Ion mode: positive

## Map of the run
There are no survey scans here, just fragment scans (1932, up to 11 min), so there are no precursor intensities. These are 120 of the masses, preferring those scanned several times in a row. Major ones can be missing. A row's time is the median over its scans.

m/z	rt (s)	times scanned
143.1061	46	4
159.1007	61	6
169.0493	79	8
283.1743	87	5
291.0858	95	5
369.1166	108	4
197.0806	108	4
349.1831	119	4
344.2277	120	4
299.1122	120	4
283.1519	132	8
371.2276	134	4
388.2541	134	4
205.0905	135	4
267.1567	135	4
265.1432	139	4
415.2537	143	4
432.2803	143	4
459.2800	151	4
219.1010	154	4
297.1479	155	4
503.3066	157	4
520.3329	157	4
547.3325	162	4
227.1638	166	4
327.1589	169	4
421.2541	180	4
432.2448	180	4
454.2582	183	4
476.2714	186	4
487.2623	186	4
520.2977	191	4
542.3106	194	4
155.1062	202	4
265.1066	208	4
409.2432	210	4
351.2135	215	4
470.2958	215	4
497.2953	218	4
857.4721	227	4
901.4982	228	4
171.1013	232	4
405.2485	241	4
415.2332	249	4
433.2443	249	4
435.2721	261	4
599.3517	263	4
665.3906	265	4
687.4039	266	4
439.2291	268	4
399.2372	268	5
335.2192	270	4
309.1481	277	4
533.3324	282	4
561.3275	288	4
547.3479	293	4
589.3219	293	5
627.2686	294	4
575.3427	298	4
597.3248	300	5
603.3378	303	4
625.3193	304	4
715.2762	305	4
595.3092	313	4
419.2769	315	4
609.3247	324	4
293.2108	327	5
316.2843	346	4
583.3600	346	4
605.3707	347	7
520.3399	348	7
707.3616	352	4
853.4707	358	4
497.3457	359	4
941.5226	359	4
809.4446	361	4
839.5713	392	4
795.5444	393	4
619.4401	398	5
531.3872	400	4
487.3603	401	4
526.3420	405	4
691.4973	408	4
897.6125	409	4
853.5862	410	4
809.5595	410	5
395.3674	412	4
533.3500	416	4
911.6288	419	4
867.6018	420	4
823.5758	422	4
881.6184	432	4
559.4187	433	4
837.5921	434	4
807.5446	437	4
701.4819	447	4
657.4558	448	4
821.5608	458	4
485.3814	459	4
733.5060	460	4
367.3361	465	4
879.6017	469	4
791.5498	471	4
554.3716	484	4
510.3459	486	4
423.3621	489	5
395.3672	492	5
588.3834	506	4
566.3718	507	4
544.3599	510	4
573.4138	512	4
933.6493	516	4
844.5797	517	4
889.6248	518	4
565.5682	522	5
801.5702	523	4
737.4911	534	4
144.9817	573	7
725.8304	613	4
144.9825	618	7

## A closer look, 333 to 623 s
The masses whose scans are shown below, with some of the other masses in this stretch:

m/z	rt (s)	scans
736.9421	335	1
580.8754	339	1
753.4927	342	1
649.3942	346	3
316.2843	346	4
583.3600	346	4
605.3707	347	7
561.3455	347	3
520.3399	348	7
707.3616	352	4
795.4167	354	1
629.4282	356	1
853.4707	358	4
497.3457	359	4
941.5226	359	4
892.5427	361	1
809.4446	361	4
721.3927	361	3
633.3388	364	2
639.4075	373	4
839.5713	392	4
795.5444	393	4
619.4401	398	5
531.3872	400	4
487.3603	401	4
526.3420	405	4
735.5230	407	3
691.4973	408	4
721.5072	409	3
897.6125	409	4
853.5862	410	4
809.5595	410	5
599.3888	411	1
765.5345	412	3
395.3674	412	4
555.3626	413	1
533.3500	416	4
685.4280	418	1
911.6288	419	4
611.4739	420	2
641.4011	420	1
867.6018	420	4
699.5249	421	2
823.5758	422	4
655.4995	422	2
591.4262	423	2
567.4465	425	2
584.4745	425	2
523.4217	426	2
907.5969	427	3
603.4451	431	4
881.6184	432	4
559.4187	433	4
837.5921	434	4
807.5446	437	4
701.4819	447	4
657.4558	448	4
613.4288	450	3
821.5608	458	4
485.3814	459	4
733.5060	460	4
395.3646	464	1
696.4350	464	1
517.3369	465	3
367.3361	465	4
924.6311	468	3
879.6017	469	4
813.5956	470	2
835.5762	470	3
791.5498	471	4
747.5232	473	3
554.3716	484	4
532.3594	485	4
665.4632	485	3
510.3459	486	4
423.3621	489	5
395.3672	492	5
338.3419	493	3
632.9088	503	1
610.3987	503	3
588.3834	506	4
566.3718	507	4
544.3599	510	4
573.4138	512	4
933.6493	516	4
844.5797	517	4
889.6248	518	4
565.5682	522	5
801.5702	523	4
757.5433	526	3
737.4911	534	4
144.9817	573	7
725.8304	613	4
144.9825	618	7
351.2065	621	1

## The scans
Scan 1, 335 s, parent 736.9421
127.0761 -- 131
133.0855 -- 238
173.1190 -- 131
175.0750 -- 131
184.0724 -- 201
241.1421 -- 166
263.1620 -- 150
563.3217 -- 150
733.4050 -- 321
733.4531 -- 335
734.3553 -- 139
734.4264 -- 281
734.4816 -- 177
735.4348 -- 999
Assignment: By mass alone: 133.0855 C6H13O3+.

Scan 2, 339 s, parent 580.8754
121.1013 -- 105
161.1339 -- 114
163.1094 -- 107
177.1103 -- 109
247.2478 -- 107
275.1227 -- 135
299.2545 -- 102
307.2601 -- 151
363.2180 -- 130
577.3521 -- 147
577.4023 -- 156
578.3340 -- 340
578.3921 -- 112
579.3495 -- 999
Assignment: By mass alone: 121.1013 C9H13+.

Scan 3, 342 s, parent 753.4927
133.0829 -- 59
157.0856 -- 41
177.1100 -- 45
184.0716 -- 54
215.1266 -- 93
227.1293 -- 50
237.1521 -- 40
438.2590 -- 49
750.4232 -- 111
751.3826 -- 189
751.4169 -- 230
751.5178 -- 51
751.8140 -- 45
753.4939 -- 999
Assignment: By mass alone: 157.0856 C8H13O3+.

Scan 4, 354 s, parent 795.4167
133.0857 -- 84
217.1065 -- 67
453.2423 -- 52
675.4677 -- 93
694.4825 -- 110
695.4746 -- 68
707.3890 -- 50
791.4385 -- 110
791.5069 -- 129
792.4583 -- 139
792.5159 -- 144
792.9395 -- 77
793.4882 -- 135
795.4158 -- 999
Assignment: By mass alone: 133.0857 C6H13O3+.

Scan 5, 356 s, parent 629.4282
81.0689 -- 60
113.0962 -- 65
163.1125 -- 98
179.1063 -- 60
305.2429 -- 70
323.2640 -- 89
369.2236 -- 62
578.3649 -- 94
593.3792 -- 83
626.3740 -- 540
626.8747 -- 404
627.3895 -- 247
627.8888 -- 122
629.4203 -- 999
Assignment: By mass alone: 113.0962 C7H13O+.

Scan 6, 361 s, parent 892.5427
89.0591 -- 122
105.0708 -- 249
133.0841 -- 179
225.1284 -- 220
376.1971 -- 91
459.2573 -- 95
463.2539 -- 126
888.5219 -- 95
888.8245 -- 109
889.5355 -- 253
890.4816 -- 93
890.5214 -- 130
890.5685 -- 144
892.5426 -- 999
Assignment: Best ion formula, uncertain: C48H78NO14+.

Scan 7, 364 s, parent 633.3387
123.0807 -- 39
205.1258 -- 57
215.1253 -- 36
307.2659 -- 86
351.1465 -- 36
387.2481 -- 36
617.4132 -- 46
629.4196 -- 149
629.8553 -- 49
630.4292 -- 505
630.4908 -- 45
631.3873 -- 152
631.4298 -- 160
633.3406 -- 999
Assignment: By mass alone: 123.0807 C8H11O+.

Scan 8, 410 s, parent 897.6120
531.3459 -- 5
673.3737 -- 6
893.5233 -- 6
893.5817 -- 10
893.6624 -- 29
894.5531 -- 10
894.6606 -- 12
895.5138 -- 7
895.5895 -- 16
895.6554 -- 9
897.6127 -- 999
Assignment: Best ion formula, uncertain: C44H90NaO16+. Another ion of the same compound would help confirm this.

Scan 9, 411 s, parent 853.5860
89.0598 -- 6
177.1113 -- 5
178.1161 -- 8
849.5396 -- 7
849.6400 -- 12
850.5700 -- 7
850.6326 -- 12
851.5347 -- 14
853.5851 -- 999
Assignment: Best ion formula, uncertain: C42H86NaO15+. Another ion of the same compound would help confirm this.

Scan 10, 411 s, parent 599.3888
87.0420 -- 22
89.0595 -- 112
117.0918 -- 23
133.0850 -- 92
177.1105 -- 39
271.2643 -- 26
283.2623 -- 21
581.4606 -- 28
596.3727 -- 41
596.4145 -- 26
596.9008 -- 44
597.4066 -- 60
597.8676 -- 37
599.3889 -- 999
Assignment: Best ion formula, uncertain: C34H56NaO7+. Another ion of the same compound would help confirm this.

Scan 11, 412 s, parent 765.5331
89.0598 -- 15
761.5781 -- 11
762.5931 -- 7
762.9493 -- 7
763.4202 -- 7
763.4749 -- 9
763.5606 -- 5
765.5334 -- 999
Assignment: Best ion formula, uncertain: C38H78NaO13+. Another ion of the same compound would help confirm this.

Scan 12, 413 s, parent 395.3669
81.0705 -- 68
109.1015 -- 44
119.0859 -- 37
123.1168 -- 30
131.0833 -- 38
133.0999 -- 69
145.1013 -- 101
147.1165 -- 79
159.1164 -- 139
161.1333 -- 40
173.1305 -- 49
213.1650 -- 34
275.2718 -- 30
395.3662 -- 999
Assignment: Best ion formula, uncertain: C29H47+. Likely class: Steroids and steroid derivatives.
Structure candidates, most likely first: Ikshusterol, CCC(CCC(C)C1CCC2C3C(O)C=C4CC(O)CCC4(C)C3CCC12C)C(C)C as [M+H-2H2O]+: 0.19; Stigmast-4-ene-3,6-diol, CCC(CCC(C)C1CCC2C3CC(O)C4=CC(O)CCC4(C)C3CCC12C)C(C)C as [M+H-2H2O]+: 0.04; CCC(CCC(C)C1CCC2C3C=CC4=CC=CCC4(C)C3CCC12C)C(C)C as [M+H]+: 0.04; other: 0.73
Fragment ions: m/z 395.3662 C29H47+ (precursor); m/z 275.2718 C20H35+; m/z 159.1164 C12H15+; m/z 147.1165 C11H15+; m/z 145.1013 C11H13+; m/z 123.1168 C9H15+; m/z 119.0859 C9H11+; m/z 109.1015 C8H13+; m/z 81.0705 C6H9+

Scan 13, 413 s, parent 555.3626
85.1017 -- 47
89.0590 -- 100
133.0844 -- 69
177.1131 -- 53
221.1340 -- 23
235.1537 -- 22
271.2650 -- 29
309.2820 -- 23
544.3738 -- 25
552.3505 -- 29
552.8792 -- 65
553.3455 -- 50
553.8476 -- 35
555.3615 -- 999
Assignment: By mass alone: 89.0590 C4H9O2+, 85.1017 C6H13+.

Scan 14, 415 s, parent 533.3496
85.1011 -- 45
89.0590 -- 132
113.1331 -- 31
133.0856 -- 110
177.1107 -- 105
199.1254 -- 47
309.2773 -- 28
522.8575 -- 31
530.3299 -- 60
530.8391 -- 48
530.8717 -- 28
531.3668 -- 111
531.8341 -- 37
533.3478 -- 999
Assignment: By mass alone: 133.0856 C6H13O3+, 89.0590 C4H9O2+, 85.1011 C6H13+.

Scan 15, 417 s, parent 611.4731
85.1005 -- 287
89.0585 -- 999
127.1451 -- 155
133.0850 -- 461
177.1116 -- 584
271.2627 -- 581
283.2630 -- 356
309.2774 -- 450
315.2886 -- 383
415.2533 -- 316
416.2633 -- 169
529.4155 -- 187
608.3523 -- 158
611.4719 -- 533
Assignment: Ion C32H67O10+, likely [M+H]+ of C32H66O10; structure open.
Structure candidates for C32H66O10 [M+H]+, most likely first: CCCCCCCCCCCCCCOCCOCCOCCOCCOCCOCCOCCOCCOCCO: 0.21; other: 0.79
Fragment ions: m/z 611.4719 C32H67O10+ (precursor); m/z 415.2533 C18H39O10+; m/z 315.2886 C19H39O3+; m/z 309.2774 C20H37O2+; m/z 283.2630 C18H35O2+; m/z 271.2627 C17H35O2+; m/z 177.1116 C8H17O4+; m/z 133.0850 C6H13O3+; m/z 85.1005 C6H13+

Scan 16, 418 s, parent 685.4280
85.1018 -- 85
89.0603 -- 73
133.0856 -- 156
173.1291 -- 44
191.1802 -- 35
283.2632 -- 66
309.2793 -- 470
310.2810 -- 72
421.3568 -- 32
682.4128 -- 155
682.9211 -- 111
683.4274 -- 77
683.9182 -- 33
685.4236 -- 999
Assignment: By mass alone: 133.0856 C6H13O3+, 85.1018 C6H13+.

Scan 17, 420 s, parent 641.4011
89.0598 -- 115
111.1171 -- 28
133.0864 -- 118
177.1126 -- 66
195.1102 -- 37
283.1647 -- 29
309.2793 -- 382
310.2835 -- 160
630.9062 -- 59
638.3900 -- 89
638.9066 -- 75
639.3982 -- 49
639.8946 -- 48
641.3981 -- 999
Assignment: Best ion formula, uncertain: C36H58NaO8+.
Fragment ions: m/z 641.3981 C36H58NaO8+ (precursor); m/z 309.2793 C20H37O2+; m/z 111.1171 C8H15+

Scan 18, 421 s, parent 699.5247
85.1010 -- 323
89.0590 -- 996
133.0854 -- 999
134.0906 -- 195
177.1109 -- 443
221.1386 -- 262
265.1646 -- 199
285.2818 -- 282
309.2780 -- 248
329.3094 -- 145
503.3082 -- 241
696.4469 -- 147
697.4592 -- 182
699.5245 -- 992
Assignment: Ion C36H75O12+, likely [M+H]+ of C36H74O12; structure open.
Structure candidates for C36H74O12 [M+H]+, most likely first: CCCCCCCCCCCCCCOCCOCCOCCOCCOCCOCCOCCOCCOCCOCCOCCO: 0.38; other: 0.62
Fragment ions: m/z 699.5245 C36H75O12+ (precursor); m/z 309.2780 C20H37O2+; m/z 265.1646 C12H25O6+; m/z 221.1386 C10H21O5+; m/z 177.1109 C8H17O4+; m/z 133.0854 C6H13O3+; m/z 89.0590 C4H9O2+; m/z 85.1010 C6H13+

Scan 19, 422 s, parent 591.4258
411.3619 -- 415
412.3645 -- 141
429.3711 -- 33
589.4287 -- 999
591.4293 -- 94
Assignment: Ion C35H59O7+, likely [M+H]+ of C35H58O7; structure open. Much of the strong signal is not assigned to this ion.

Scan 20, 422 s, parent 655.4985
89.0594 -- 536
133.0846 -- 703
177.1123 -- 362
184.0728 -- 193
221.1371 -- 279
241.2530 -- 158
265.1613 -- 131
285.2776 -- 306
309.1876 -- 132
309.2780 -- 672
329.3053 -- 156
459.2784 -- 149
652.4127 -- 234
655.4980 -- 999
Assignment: Ion C34H71O11+, likely [M+H]+ of C34H70O11; structure open. Likely class: Organooxygen compounds. This scan alone may not settle the call.
Structure candidates for C34H70O11 [M+H]+, most likely first: CCCCCCCCCCCCCCOCCOCCOCCOCCOCCOCCOCCOCCOCCOCCO: 0.42; other: 0.58
Fragment ions: m/z 655.4980 C34H71O11+ (precursor); m/z 459.2784 C20H43O11+; m/z 329.3053 C20H41O3+; m/z 309.2780 C20H37O2+; m/z 285.2776 C18H37O2+; m/z 241.2530 C16H33O+; m/z 221.1371 C10H21O5+; m/z 177.1123 C8H17O4+; m/z 89.0594 C4H9O2+

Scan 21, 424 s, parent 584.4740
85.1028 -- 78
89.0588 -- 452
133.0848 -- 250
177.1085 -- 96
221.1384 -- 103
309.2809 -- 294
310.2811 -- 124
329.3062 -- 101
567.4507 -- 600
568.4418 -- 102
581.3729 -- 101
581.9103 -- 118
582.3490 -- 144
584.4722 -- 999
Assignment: Best ion formula, uncertain: C30H66NO9+.

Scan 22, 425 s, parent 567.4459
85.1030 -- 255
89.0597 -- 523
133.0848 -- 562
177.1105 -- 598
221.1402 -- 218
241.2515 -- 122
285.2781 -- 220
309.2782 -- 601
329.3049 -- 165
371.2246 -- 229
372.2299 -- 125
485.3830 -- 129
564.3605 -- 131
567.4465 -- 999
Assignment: Ion C30H63O9+, likely [M+H]+ of C30H62O9; structure open. This scan alone may not settle the call.
Structure candidates for C30H62O9 [M+H]+, most likely first: CCCCCCCCCCCCCCOCCOCCOCCOCCOCCOCCOCCOCCO: 0.32; other: 0.68
Fragment ions: m/z 567.4465 C30H63O9+ (precursor); m/z 485.3830 C28H53O6+; m/z 329.3049 C20H41O3+; m/z 309.2782 C20H37O2+; m/z 285.2781 C18H37O2+; m/z 241.2515 C16H33O+; m/z 133.0848 C6H13O3+; m/z 89.0597 C4H9O2+

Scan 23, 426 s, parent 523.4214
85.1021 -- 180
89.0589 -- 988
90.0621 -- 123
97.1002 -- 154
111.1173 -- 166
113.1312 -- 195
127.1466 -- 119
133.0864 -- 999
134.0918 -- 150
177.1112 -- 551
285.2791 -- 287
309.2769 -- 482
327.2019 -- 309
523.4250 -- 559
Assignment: By mass alone: 133.0864 C6H13O3+, 111.1173 C8H15+, 89.0589 C4H9O2+. Formula candidates: C28H59O8+ 0.35.

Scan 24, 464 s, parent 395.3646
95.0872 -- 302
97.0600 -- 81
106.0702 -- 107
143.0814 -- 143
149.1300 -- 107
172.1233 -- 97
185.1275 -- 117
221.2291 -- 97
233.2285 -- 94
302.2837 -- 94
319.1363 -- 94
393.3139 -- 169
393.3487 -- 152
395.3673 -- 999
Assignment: By mass alone: 143.0814 C6H11N2O2+.

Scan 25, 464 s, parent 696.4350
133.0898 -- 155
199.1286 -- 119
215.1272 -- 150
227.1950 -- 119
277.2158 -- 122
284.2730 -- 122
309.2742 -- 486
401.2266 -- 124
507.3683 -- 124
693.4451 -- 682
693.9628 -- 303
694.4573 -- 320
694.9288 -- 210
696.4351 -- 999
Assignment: Unknown.

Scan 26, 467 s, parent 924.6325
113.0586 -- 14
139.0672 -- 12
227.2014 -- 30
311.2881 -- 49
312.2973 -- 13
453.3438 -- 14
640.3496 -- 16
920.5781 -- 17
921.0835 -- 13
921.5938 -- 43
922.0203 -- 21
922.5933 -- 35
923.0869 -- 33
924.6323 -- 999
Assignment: No confident match or formula.

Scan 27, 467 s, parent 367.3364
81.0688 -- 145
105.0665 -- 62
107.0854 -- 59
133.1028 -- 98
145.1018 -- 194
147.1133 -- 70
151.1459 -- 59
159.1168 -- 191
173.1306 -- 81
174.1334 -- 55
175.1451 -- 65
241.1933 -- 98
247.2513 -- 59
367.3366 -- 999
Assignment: Ion formula C27H43+; adduct and structure open.

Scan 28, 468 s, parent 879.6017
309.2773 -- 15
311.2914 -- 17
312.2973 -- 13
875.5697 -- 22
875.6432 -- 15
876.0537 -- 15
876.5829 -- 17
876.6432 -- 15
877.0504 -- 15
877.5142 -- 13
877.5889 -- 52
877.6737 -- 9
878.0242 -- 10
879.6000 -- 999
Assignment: Best ion formula, uncertain: C44H88NaO15+. Another ion of the same compound would help confirm this.

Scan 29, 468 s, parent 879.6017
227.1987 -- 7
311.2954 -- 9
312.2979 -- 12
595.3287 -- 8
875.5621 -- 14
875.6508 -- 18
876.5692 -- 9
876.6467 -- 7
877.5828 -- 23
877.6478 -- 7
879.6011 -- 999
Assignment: Best ion formula, uncertain: C44H88NaO15+. Another ion of the same compound would help confirm this.

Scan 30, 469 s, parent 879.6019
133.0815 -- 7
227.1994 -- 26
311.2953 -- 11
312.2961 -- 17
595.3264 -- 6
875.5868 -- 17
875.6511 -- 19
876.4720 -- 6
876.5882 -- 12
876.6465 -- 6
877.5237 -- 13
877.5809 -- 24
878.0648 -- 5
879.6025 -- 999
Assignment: Best ion formula, uncertain: C44H88NaO15+. Another ion of the same compound would help confirm this.

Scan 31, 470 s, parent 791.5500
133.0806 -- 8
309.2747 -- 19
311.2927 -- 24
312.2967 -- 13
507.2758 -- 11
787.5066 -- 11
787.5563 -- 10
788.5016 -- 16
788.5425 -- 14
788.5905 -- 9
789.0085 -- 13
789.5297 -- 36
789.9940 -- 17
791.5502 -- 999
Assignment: Best ion formula, uncertain: C41H80N2O10P+. This scan alone may not settle the call.

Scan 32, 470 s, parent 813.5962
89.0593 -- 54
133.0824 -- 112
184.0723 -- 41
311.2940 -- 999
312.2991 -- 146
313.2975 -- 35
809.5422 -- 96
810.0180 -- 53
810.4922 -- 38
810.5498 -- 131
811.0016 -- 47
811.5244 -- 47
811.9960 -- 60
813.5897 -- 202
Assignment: [M+H]+ of C42H84O14; a weak lead is CCCCCCCCCCCCCCCCCC(=O)OCCOCCOCCOCCOCCOCCOCCOCCOCCOCCOCCOCCO or something close to it. Likely class: Fatty Acyls. This scan alone may not settle the call.
Fragment ions: m/z 813.5897 C42H85O14+ (precursor); m/z 311.2940 C20H39O2+; m/z 89.0593 C4H9O2+

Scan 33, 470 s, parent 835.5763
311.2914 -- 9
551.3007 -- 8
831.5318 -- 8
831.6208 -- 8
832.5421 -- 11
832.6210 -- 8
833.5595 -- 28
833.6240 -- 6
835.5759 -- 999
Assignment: Elutes with scan 32, and together they fit one molecule, C42H84O14, as [M+H]+ there and [M+Na]+ here. So this ion is probably C42H84NaO14+.

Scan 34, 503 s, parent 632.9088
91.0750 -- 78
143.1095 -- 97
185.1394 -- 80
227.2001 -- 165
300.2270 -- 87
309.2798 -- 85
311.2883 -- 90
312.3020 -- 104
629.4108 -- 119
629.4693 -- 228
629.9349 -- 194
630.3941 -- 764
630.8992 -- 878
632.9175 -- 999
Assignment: By mass alone: 91.0750 C4H11O2+.

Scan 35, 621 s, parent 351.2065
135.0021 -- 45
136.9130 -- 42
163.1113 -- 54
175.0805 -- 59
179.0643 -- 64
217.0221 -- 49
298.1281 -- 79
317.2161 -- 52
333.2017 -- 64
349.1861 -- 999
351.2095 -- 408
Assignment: Best ion formula, uncertain: C22H27N2O2+. This scan alone may not settle the call. Much of the strong signal is not assigned to this ion.

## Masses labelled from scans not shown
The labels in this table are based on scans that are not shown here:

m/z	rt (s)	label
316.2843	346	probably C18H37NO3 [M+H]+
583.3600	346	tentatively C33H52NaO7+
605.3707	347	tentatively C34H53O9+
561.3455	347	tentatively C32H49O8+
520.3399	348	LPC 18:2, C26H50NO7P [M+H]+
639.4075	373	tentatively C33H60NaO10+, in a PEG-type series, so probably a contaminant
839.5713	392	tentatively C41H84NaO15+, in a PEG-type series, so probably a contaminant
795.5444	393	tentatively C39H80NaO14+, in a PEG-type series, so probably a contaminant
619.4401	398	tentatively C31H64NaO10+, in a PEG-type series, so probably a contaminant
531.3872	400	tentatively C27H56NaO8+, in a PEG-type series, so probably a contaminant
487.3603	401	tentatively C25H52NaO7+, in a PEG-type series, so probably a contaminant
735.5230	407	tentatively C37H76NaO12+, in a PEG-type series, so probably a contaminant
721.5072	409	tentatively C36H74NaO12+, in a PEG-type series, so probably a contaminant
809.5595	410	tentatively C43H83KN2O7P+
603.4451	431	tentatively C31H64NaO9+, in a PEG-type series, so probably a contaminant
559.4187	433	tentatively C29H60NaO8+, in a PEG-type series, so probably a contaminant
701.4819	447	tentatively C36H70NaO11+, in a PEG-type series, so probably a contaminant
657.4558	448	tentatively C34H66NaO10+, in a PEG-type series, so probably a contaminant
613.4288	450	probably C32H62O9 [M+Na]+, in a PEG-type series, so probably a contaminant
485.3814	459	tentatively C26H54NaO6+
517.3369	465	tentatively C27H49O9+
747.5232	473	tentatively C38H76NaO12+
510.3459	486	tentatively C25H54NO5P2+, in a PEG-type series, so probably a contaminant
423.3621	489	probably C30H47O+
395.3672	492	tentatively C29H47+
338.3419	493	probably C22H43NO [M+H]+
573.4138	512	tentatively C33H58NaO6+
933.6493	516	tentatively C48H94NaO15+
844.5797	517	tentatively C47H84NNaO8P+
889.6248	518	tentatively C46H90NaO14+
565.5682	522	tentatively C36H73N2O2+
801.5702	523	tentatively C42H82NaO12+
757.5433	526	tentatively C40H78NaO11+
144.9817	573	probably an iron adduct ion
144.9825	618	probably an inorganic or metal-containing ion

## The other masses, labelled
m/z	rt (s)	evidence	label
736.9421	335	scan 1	unlabelled
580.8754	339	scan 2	unlabelled
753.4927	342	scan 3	unlabelled
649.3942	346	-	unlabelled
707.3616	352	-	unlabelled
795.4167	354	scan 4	unlabelled
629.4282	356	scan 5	unlabelled
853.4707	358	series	probably an ethoxylated polymer, one of a series with steps of C2H4O
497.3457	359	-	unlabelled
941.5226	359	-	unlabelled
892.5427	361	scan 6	tentatively C48H78NO14+
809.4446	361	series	probably an ethoxylated polymer, one of a series with steps of C2H4O
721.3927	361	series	probably an ethoxylated polymer, one of a series with steps of C2H4O
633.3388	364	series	probably an ethoxylated polymer, one of a series with steps of C2H4O
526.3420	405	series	probably an ethoxylated polymer, one of a series with steps of C2H4O
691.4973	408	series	probably an ethoxylated polymer, one of a series with steps of C2H4O
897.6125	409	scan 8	tentatively C44H90NaO16+, in a PEG-type series, so probably a contaminant
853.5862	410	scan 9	tentatively C42H86NaO15+, in a PEG-type series, so probably a contaminant
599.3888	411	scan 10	tentatively C34H56NaO7+
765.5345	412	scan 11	tentatively C38H78NaO13+, in a PEG-type series, so probably a contaminant
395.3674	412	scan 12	tentatively C29H47+
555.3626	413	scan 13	unlabelled
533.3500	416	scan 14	unlabelled
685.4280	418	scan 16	unlabelled
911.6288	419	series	probably an ethoxylated polymer, one of a series with steps of C2H4O
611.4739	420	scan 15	probably C32H66O10 [M+H]+, in a PEG-type series, so probably a contaminant
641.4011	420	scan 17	tentatively C36H58NaO8+
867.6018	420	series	probably an ethoxylated polymer, one of a series with steps of C2H4O
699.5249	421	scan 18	probably C36H74O12 [M+H]+, in a PEG-type series, so probably a contaminant
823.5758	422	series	probably an ethoxylated polymer, one of a series with steps of C2H4O
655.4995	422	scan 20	probably C34H70O11 [M+H]+, in a PEG-type series, so probably a contaminant
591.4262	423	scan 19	probably C35H58O7 [M+H]+ (the spectrum may be mixed)
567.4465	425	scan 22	probably C30H62O9 [M+H]+, in a PEG-type series, so probably a contaminant
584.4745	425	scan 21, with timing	probably [M+NH4]+ of the molecule that gives 567.4465 (C30H62O9), in a PEG-type series, so probably a contaminant
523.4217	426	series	probably an ethoxylated polymer, one of a series with steps of C2H4O
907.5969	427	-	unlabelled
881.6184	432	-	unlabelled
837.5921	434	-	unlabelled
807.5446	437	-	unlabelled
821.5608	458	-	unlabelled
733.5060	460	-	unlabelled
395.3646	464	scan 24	unlabelled
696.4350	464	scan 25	unlabelled
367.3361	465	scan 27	probably C27H43+
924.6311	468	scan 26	unlabelled
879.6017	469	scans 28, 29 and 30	tentatively C44H88NaO15+
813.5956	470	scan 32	tentatively CCCCCCCCCCCCCCCCCC(=O)OCCOCCOCCOCCOCCOCCOCCOCCOCCOCCOCCOCCO or an isomer, C42H84O14 [M+H]+, usually a lab contaminant
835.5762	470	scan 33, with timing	probably [M+Na]+ of the molecule that gives 813.5956 (C42H84O14), usually a lab contaminant
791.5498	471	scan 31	tentatively C41H80N2O10P+
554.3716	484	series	probably an ethoxylated polymer, one of a series with steps of C2H4O
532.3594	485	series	probably an ethoxylated polymer, one of a series with steps of C2H4O
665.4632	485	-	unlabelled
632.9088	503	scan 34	unlabelled
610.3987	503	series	probably an ethoxylated polymer, one of a series with steps of C2H4O
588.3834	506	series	probably an ethoxylated polymer, one of a series with steps of C2H4O
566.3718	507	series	probably an ethoxylated polymer, one of a series with steps of C2H4O
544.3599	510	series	probably an ethoxylated polymer, one of a series with steps of C2H4O
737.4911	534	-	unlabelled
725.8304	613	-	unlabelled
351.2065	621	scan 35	tentatively C22H27N2O2+ (the spectrum may be mixed)

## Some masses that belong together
- At 425 s, 2 masses probably come from one molecule, C30H62O9, in a PEG-type series, so probably a contaminant: 567.4465 [M+H]+ and 584.4745 [M+NH4]+.
- At 470 s, 2 masses probably come from one molecule, tentatively CCCCCCCCCCCCCCCCCC(=O)OCCOCCOCCOCCOCCOCCOCCOCCOCCOCCOCCOCCO or an isomer (C42H84O14), usually a lab contaminant: 813.5956 [M+H]+ and 835.5762 [M+Na]+.